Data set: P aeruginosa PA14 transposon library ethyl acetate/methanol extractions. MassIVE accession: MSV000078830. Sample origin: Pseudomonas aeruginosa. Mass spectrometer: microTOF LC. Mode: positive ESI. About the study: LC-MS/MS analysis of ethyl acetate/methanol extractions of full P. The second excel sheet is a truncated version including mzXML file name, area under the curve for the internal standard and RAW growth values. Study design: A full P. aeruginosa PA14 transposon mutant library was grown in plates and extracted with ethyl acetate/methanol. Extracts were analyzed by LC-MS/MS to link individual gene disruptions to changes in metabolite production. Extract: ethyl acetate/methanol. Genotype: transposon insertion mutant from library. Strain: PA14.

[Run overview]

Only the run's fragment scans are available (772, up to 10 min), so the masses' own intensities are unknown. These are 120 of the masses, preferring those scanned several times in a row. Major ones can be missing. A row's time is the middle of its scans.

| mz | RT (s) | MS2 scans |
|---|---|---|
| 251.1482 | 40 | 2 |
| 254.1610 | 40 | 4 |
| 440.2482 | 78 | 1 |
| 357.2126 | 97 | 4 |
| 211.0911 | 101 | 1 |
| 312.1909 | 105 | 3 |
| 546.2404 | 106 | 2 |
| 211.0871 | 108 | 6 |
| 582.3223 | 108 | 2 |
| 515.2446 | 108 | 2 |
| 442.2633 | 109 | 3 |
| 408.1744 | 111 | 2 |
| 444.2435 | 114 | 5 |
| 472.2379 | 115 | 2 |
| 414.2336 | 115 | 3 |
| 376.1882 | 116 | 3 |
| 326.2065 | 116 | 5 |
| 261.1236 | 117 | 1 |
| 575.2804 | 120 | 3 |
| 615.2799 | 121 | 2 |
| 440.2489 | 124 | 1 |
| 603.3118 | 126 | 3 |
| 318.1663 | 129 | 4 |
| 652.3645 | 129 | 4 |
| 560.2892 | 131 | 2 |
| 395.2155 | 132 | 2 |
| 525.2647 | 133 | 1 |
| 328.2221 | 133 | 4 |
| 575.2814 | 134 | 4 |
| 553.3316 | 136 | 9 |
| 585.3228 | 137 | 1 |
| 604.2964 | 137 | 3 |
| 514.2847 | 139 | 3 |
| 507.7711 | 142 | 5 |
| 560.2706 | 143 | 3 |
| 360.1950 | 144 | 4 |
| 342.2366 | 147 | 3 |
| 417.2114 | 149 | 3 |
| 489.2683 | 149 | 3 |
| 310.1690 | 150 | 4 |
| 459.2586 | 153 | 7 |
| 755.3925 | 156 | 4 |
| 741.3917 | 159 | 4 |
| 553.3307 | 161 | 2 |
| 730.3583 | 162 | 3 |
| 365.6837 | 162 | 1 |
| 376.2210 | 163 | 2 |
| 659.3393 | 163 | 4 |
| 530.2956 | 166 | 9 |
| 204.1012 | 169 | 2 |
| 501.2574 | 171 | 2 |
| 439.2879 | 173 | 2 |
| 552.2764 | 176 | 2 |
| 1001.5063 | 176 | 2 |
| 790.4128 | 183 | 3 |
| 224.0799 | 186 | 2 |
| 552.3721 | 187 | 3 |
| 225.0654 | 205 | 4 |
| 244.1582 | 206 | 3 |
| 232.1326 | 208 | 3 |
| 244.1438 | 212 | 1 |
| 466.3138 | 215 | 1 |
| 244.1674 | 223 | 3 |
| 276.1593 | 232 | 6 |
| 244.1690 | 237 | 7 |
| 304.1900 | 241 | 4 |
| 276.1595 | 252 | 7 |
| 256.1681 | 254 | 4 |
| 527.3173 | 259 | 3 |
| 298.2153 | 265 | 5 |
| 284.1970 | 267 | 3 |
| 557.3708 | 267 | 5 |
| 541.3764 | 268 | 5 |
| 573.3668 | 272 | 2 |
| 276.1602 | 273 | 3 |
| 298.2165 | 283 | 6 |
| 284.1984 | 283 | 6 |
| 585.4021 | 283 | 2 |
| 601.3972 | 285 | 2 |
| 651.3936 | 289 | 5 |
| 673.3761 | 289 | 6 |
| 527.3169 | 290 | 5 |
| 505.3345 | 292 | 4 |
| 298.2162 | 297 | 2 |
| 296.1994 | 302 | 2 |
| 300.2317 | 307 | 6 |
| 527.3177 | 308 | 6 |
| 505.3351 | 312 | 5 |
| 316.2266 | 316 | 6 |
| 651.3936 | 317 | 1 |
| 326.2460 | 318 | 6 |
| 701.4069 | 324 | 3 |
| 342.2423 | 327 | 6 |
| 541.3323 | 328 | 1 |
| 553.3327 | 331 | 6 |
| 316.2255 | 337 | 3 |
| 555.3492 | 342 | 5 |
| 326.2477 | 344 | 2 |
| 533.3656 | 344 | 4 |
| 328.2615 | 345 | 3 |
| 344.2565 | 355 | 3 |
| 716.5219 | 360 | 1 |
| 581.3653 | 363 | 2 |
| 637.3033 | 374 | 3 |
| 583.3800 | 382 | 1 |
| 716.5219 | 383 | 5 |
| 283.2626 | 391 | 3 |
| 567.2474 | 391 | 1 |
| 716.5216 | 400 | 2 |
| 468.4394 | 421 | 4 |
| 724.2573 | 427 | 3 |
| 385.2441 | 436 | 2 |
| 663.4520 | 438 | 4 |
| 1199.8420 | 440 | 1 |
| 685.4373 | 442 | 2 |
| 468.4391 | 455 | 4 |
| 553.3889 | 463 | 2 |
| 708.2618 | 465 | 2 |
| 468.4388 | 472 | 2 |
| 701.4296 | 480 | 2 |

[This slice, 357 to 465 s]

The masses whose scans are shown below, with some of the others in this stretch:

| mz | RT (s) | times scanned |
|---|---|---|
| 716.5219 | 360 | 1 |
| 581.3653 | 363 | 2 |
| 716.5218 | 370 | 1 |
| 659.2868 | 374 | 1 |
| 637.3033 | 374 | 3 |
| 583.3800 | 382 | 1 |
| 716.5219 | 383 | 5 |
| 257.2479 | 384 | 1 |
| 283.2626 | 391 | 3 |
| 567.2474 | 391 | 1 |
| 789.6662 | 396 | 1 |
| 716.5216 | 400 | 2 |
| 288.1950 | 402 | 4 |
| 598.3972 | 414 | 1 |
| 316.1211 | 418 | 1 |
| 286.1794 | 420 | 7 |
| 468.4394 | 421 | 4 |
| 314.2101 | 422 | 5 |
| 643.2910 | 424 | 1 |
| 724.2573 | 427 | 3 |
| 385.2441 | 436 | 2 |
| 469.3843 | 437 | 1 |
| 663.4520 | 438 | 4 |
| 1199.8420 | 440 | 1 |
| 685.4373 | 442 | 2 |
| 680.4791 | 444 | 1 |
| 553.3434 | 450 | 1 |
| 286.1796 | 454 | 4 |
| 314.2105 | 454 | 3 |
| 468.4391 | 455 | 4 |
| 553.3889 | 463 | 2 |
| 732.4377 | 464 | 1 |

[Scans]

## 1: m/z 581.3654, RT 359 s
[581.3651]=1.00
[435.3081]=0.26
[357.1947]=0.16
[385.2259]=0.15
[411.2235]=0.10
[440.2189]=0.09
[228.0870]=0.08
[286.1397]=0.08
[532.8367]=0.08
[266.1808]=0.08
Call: Best ion formula, uncertain: C30H54NaO9+. A better scan would help confirm this.

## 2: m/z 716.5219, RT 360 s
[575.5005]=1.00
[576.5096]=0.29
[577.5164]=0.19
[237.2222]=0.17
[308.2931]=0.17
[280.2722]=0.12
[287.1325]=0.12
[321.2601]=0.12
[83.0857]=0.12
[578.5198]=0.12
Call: C39H75NO8P+; most likely C39H74NO8P as [M+H]+. No structure assigned. Class: Glycerophospholipids.
Peak formulas, by exact mass:
576.5096 C33H71NO4P+
575.5005 C37H67O4+
308.2931 C20H38NO+
237.2222 C16H29O+
83.0857 C6H11+

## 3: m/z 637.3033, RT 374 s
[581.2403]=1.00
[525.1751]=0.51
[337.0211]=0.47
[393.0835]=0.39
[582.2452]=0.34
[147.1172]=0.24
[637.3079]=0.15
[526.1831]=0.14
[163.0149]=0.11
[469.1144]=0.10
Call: Best ion formula, uncertain: C33H51O8P2+.
Ranked candidates for C33H50O8P2 [M+H]+:
CC(C)(C)c1ccc(OP2(=O)OCC3(CO2)COP(=O)(Oc2ccc(C(C)(C)C)cc2C(C)(C)C)OC3)c(C(C)(C)C)c1 (47%)
none of these (53%)
Peak formulas, by exact mass:
637.3079 C33H51O8P2+ (precursor)
581.2403 C29H43O8P2+
525.1751 C25H35O8P2+
469.1144 C21H27O8P2+
393.0835 C15H23O8P2+
163.0149 C5H8O4P+
147.1172 C11H15+

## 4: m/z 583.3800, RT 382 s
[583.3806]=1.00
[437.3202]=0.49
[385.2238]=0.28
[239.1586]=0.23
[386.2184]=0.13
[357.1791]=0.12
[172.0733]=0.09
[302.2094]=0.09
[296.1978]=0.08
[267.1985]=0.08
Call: C30H56NaO9+; most likely C30H56O9 as [M+Na]+. No structure assigned. A better scan would help confirm this.
Ranked candidates for C30H56O9 [M+Na]+:
CCCCCCCCCC(CC(=O)O)OC(=O)CC(CCCCCCCCC)OC1OC(C)C(O)C(O)C1O (45%)
none of these (55%)
Peak formulas, by exact mass:
583.3806 C30H56NaO9+ (precursor)
437.3202 C24H46NaO5+
267.1985 C16H27O3+

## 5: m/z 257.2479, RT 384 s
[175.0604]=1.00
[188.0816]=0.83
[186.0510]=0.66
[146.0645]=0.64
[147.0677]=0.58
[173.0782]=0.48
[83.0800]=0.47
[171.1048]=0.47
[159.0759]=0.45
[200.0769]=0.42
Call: Best ion formula, uncertain: C16H33O2+. A better scan would help confirm this. Much of the strong signal is not assigned to this ion.

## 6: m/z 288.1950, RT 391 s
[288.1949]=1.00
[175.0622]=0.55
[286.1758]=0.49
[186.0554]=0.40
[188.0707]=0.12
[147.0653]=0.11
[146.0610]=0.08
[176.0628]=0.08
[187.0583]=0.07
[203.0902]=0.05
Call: Best ion formula, uncertain: C18H26NO2+. A better scan would help confirm this.

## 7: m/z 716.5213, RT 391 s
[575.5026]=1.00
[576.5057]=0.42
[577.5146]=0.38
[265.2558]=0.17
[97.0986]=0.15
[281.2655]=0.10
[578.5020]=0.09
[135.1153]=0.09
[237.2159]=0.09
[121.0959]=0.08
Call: Likely the lipid PE 34:2 (C39H74NO8P, [M+H]+).
Peak formulas, by exact mass:
575.5026 C37H67O4+
135.1153 C10H15+

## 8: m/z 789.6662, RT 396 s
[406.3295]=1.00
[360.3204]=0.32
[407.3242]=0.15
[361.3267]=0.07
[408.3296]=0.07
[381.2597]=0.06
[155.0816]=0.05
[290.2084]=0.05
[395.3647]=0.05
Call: Best ion formula, uncertain: C46H90N2NaO6+.
Peak formulas, by exact mass:
360.3204 C22H43NNaO+

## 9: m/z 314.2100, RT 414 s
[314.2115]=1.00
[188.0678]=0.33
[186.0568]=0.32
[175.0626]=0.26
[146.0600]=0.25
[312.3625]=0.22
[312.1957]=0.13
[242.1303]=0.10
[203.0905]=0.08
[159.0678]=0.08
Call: Best ion formula, uncertain: C20H28NO2+.

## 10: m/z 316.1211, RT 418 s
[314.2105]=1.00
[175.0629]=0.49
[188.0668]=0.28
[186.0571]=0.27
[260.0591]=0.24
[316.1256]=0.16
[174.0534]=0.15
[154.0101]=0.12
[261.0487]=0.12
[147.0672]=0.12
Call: Best ion formula, uncertain: C17H19ClN3O+. A better scan would help confirm this.

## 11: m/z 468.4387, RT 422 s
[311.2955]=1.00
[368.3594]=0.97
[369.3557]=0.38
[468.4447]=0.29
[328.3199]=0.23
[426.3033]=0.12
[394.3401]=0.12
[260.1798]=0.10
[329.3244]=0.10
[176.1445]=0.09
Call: Likely CCCCCCCCCCCCCCCCCC(=O)OCCN1C(C)(C)CC(O)CC1(C)C or a close isomer (C29H57NO3, [M+H]+).
Peak formulas, by exact mass:
468.4447 C29H58NO3+ (precursor)
369.3557 C27H45+
328.3199 C20H42NO2+
311.2955 C20H39O2+
176.1445 C12H18N+

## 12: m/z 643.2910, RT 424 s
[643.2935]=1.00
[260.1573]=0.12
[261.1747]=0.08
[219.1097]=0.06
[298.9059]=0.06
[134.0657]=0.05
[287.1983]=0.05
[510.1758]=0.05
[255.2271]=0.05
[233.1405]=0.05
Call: Best ion formula, uncertain: C33H50NaO7P2+. Another ion of the same compound would help confirm this.
Peak formulas, by exact mass:
643.2935 C33H50NaO7P2+ (precursor)
219.1097 C8H21NaO3P+

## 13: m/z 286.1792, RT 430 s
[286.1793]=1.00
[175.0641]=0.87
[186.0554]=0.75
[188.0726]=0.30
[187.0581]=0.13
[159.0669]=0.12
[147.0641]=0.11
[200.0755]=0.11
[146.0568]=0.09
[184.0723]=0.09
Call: Likely calcium adduct ion: CaC15H29NNa+.

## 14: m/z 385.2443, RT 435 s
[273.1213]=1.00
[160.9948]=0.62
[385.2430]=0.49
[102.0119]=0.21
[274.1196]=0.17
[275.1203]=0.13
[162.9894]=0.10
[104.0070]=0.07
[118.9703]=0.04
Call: C19H37N4S2+; most likely C19H36N4S2 as [M+H]+. No structure assigned. A better scan would help confirm this.
Ranked candidates for C19H36N4S2 [M+H]+:
6-(dioctylamino)-1H-1,3,5-triazine-2,4-dithione, CCCCCCCCN(CCCCCCCC)c1nc(=S)[nH]c(=S)[nH]1 (14%)
4,6-bis(octylsulfanyl)-1,3,5-triazin-2-amine, CCCCCCCCSc1nc(N)nc(SCCCCCCCC)n1 (6%)
6-[bis(2-ethylhexyl)amino]-1H-1,3,5-triazine-2,4-dithione, CCCCC(CC)CN(CC(CC)CCCC)c1nc(=S)[nH]c(=S)[nH]1 (5%)
none of these (75%)
Peak formulas, by exact mass:
385.2430 C19H37N4S2+ (precursor)
273.1213 C11H21N4S2+

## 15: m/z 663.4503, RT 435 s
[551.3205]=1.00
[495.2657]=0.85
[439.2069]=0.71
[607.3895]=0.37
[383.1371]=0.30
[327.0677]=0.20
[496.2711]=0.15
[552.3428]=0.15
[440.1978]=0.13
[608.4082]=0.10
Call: Likely Tris(2,4-di-tert-butylphenyl)phosphate, CC(C)(C)c1ccc(OP(=O)(Oc2ccc(C(C)(C)C)cc2C(C)(C)C)Oc2ccc(C(C)(C)C)cc2C(C)(C)C)c(C(C)(C)C)c1 (C42H63O4P, [M+H]+).
Ranked candidates for C42H63O4P [M+H]+:
Tris(2,4-di-tert-butylphenyl)phosphate, CC(C)(C)c1ccc(OP(=O)(Oc2ccc(C(C)(C)C)cc2C(C)(C)C)Oc2ccc(C(C)(C)C)cc2C(C)(C)C)c(C(C)(C)C)c1 (88%)
none of these (12%)
Peak formulas, by exact mass:
607.3895 C38H56O4P+
495.2657 C30H40O4P+
439.2069 C26H32O4P+
383.1371 C22H24O4P+

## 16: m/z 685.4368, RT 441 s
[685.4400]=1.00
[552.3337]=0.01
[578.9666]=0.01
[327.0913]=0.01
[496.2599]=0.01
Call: Appears at about the same time as scan 15, and the two masses fit one molecule, C42H63O4P, as [M+H]+ there and [M+Na]+ here. Tentatively Tris(2,4-di-tert-butylphenyl)phosphate, CC(C)(C)c1ccc(OP(=O)(Oc2ccc(C(C)(C)C)cc2C(C)(C)C)Oc2ccc(C(C)(C)C)cc2C(C)(C)C)c(C(C)(C)C)c1 or a related isomer (C42H63O4P, [M+Na]+). Another ion of the same compound would help confirm this.

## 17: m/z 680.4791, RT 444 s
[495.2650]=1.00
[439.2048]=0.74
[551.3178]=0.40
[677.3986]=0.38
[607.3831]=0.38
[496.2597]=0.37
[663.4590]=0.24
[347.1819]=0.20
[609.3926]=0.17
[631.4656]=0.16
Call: Best ion formula, uncertain: C42H67NO4P+.
Peak formulas, by exact mass:
663.4590 C42H64O4P+
496.2597 C29H39NO4P+
495.2650 C30H40O4P+
439.2048 C26H32O4P+
347.1819 C27H23+

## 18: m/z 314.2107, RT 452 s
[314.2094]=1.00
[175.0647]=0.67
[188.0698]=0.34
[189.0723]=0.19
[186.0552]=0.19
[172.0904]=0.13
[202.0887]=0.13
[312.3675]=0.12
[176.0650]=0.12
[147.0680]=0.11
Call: C20H28NO2+; most likely C20H27NO2 as [M+H]+. No structure assigned.
Ranked candidates for C20H27NO2 [M+H]+:
1-hydroxy-2-[(Z)-undec-4-enyl]quinolin-4-one, CCCCCCC=CCCCc1cc(=O)c2ccccc2n1O (13%)
1-methoxy-3-methyl-2-[(E)-non-2-enyl]quinolin-4-one, CCCCCCC=CCc1c(C)c(=O)c2ccccc2n1OC (7%)
none of these (80%)
Peak formulas, by exact mass:
314.2094 C20H28NO2+ (precursor)
188.0698 C11H10NO2+
186.0552 C11H8NO2+

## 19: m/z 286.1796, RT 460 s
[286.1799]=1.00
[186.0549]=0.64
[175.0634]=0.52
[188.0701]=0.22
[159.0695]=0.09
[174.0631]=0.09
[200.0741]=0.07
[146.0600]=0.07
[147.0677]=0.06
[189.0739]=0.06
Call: Best ion formula, uncertain: C18H24NO2+.
Ranked candidates for C18H23NO2 [M+H]+:
1-hydroxy-2-(non-1-en-1-yl)quinolin-4-one, CCCCCCCC=Cc1cc(=O)c2ccccc2n1O (14%)
1-hydroxy-2-[(E)-non-2-enyl]quinolin-4-one, CCCCCCC=CCc1cc(=O)c2ccccc2n1O (4%)
none of these (82%)
Peak formulas, by exact mass:
286.1799 C18H24NO2+ (precursor)
188.0701 C11H10NO2+
186.0549 C11H8NO2+
146.0600 C9H8NO+

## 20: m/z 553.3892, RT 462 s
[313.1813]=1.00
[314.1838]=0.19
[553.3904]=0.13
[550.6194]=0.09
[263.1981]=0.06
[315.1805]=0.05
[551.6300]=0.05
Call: C30H58NaO5S+; most likely C30H58O5S as [M+Na]+. No structure assigned.
Ranked candidates for C30H58O5S [M+Na]+:
Didodecyl 3,3'-sulphinylbispropionate, CCCCCCCCCCCCOC(=O)CC[S+]([O-])CCC(=O)OCCCCCCCCCCCC (37%)
none of these (63%)

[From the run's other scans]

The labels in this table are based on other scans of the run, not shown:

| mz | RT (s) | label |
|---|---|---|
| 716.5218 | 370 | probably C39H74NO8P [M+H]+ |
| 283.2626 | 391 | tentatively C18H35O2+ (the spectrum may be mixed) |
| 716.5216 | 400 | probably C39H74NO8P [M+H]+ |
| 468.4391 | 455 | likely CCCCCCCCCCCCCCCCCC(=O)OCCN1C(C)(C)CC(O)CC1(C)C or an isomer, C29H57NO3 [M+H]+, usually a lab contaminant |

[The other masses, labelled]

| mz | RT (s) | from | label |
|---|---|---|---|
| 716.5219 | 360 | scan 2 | probably C39H74NO8P [M+H]+ |
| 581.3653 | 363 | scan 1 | tentatively C30H54NaO9+ |
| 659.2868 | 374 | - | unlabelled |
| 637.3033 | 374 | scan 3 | tentatively C33H51O8P2+ |
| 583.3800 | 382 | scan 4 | probably C30H56O9 [M+Na]+ |
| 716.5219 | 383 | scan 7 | likely PE 34:2, C39H74NO8P [M+H]+ |
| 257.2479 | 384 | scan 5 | tentatively C16H33O2+ (the spectrum may be mixed) |
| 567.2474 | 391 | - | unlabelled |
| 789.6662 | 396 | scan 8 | tentatively C46H90N2NaO6+ |
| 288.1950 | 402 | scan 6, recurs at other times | tentatively C18H26NO2+ (perhaps background, or a peak's tail) |
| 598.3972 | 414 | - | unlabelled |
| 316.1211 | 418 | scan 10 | tentatively C17H19ClN3O+ |
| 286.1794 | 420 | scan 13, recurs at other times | probably a calcium adduct ion (perhaps background, or a peak's tail) |
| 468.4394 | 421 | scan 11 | likely CCCCCCCCCCCCCCCCCC(=O)OCCN1C(C)(C)CC(O)CC1(C)C or an isomer, C29H57NO3 [M+H]+, usually a lab contaminant |
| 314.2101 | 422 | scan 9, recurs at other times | tentatively C20H28NO2+ (perhaps background, or a peak's tail) |
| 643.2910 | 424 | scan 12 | tentatively C33H50NaO7P2+ |
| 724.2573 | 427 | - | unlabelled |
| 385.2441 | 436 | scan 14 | probably C19H36N4S2 [M+H]+ |
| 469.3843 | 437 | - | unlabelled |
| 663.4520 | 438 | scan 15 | likely Tris(2,4-di-tert-butylphenyl)phosphate, C42H63O4P [M+H]+, usually a lab contaminant |
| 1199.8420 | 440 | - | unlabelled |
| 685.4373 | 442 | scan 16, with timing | probably [M+Na]+ of the molecule that gives 663.4520 (likely Tris(2,4-di-tert-butylphenyl)phosphate), usually a lab contaminant |
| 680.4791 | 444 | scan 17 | tentatively C42H67NO4P+ |
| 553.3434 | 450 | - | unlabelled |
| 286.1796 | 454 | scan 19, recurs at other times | tentatively C18H24NO2+ (perhaps background, or a peak's tail) |
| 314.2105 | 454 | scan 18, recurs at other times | probably C20H27NO2 [M+H]+ (perhaps background, or a peak's tail) |
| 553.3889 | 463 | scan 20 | probably C30H58O5S [M+Na]+ |
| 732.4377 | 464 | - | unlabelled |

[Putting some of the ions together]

- At 438 s, 2 masses probably come from one molecule, likely Tris(2,4-di-tert-butylphenyl)phosphate (C42H63O4P), usually a lab contaminant: 663.4520 [M+H]+ and 685.4373 [M+Na]+.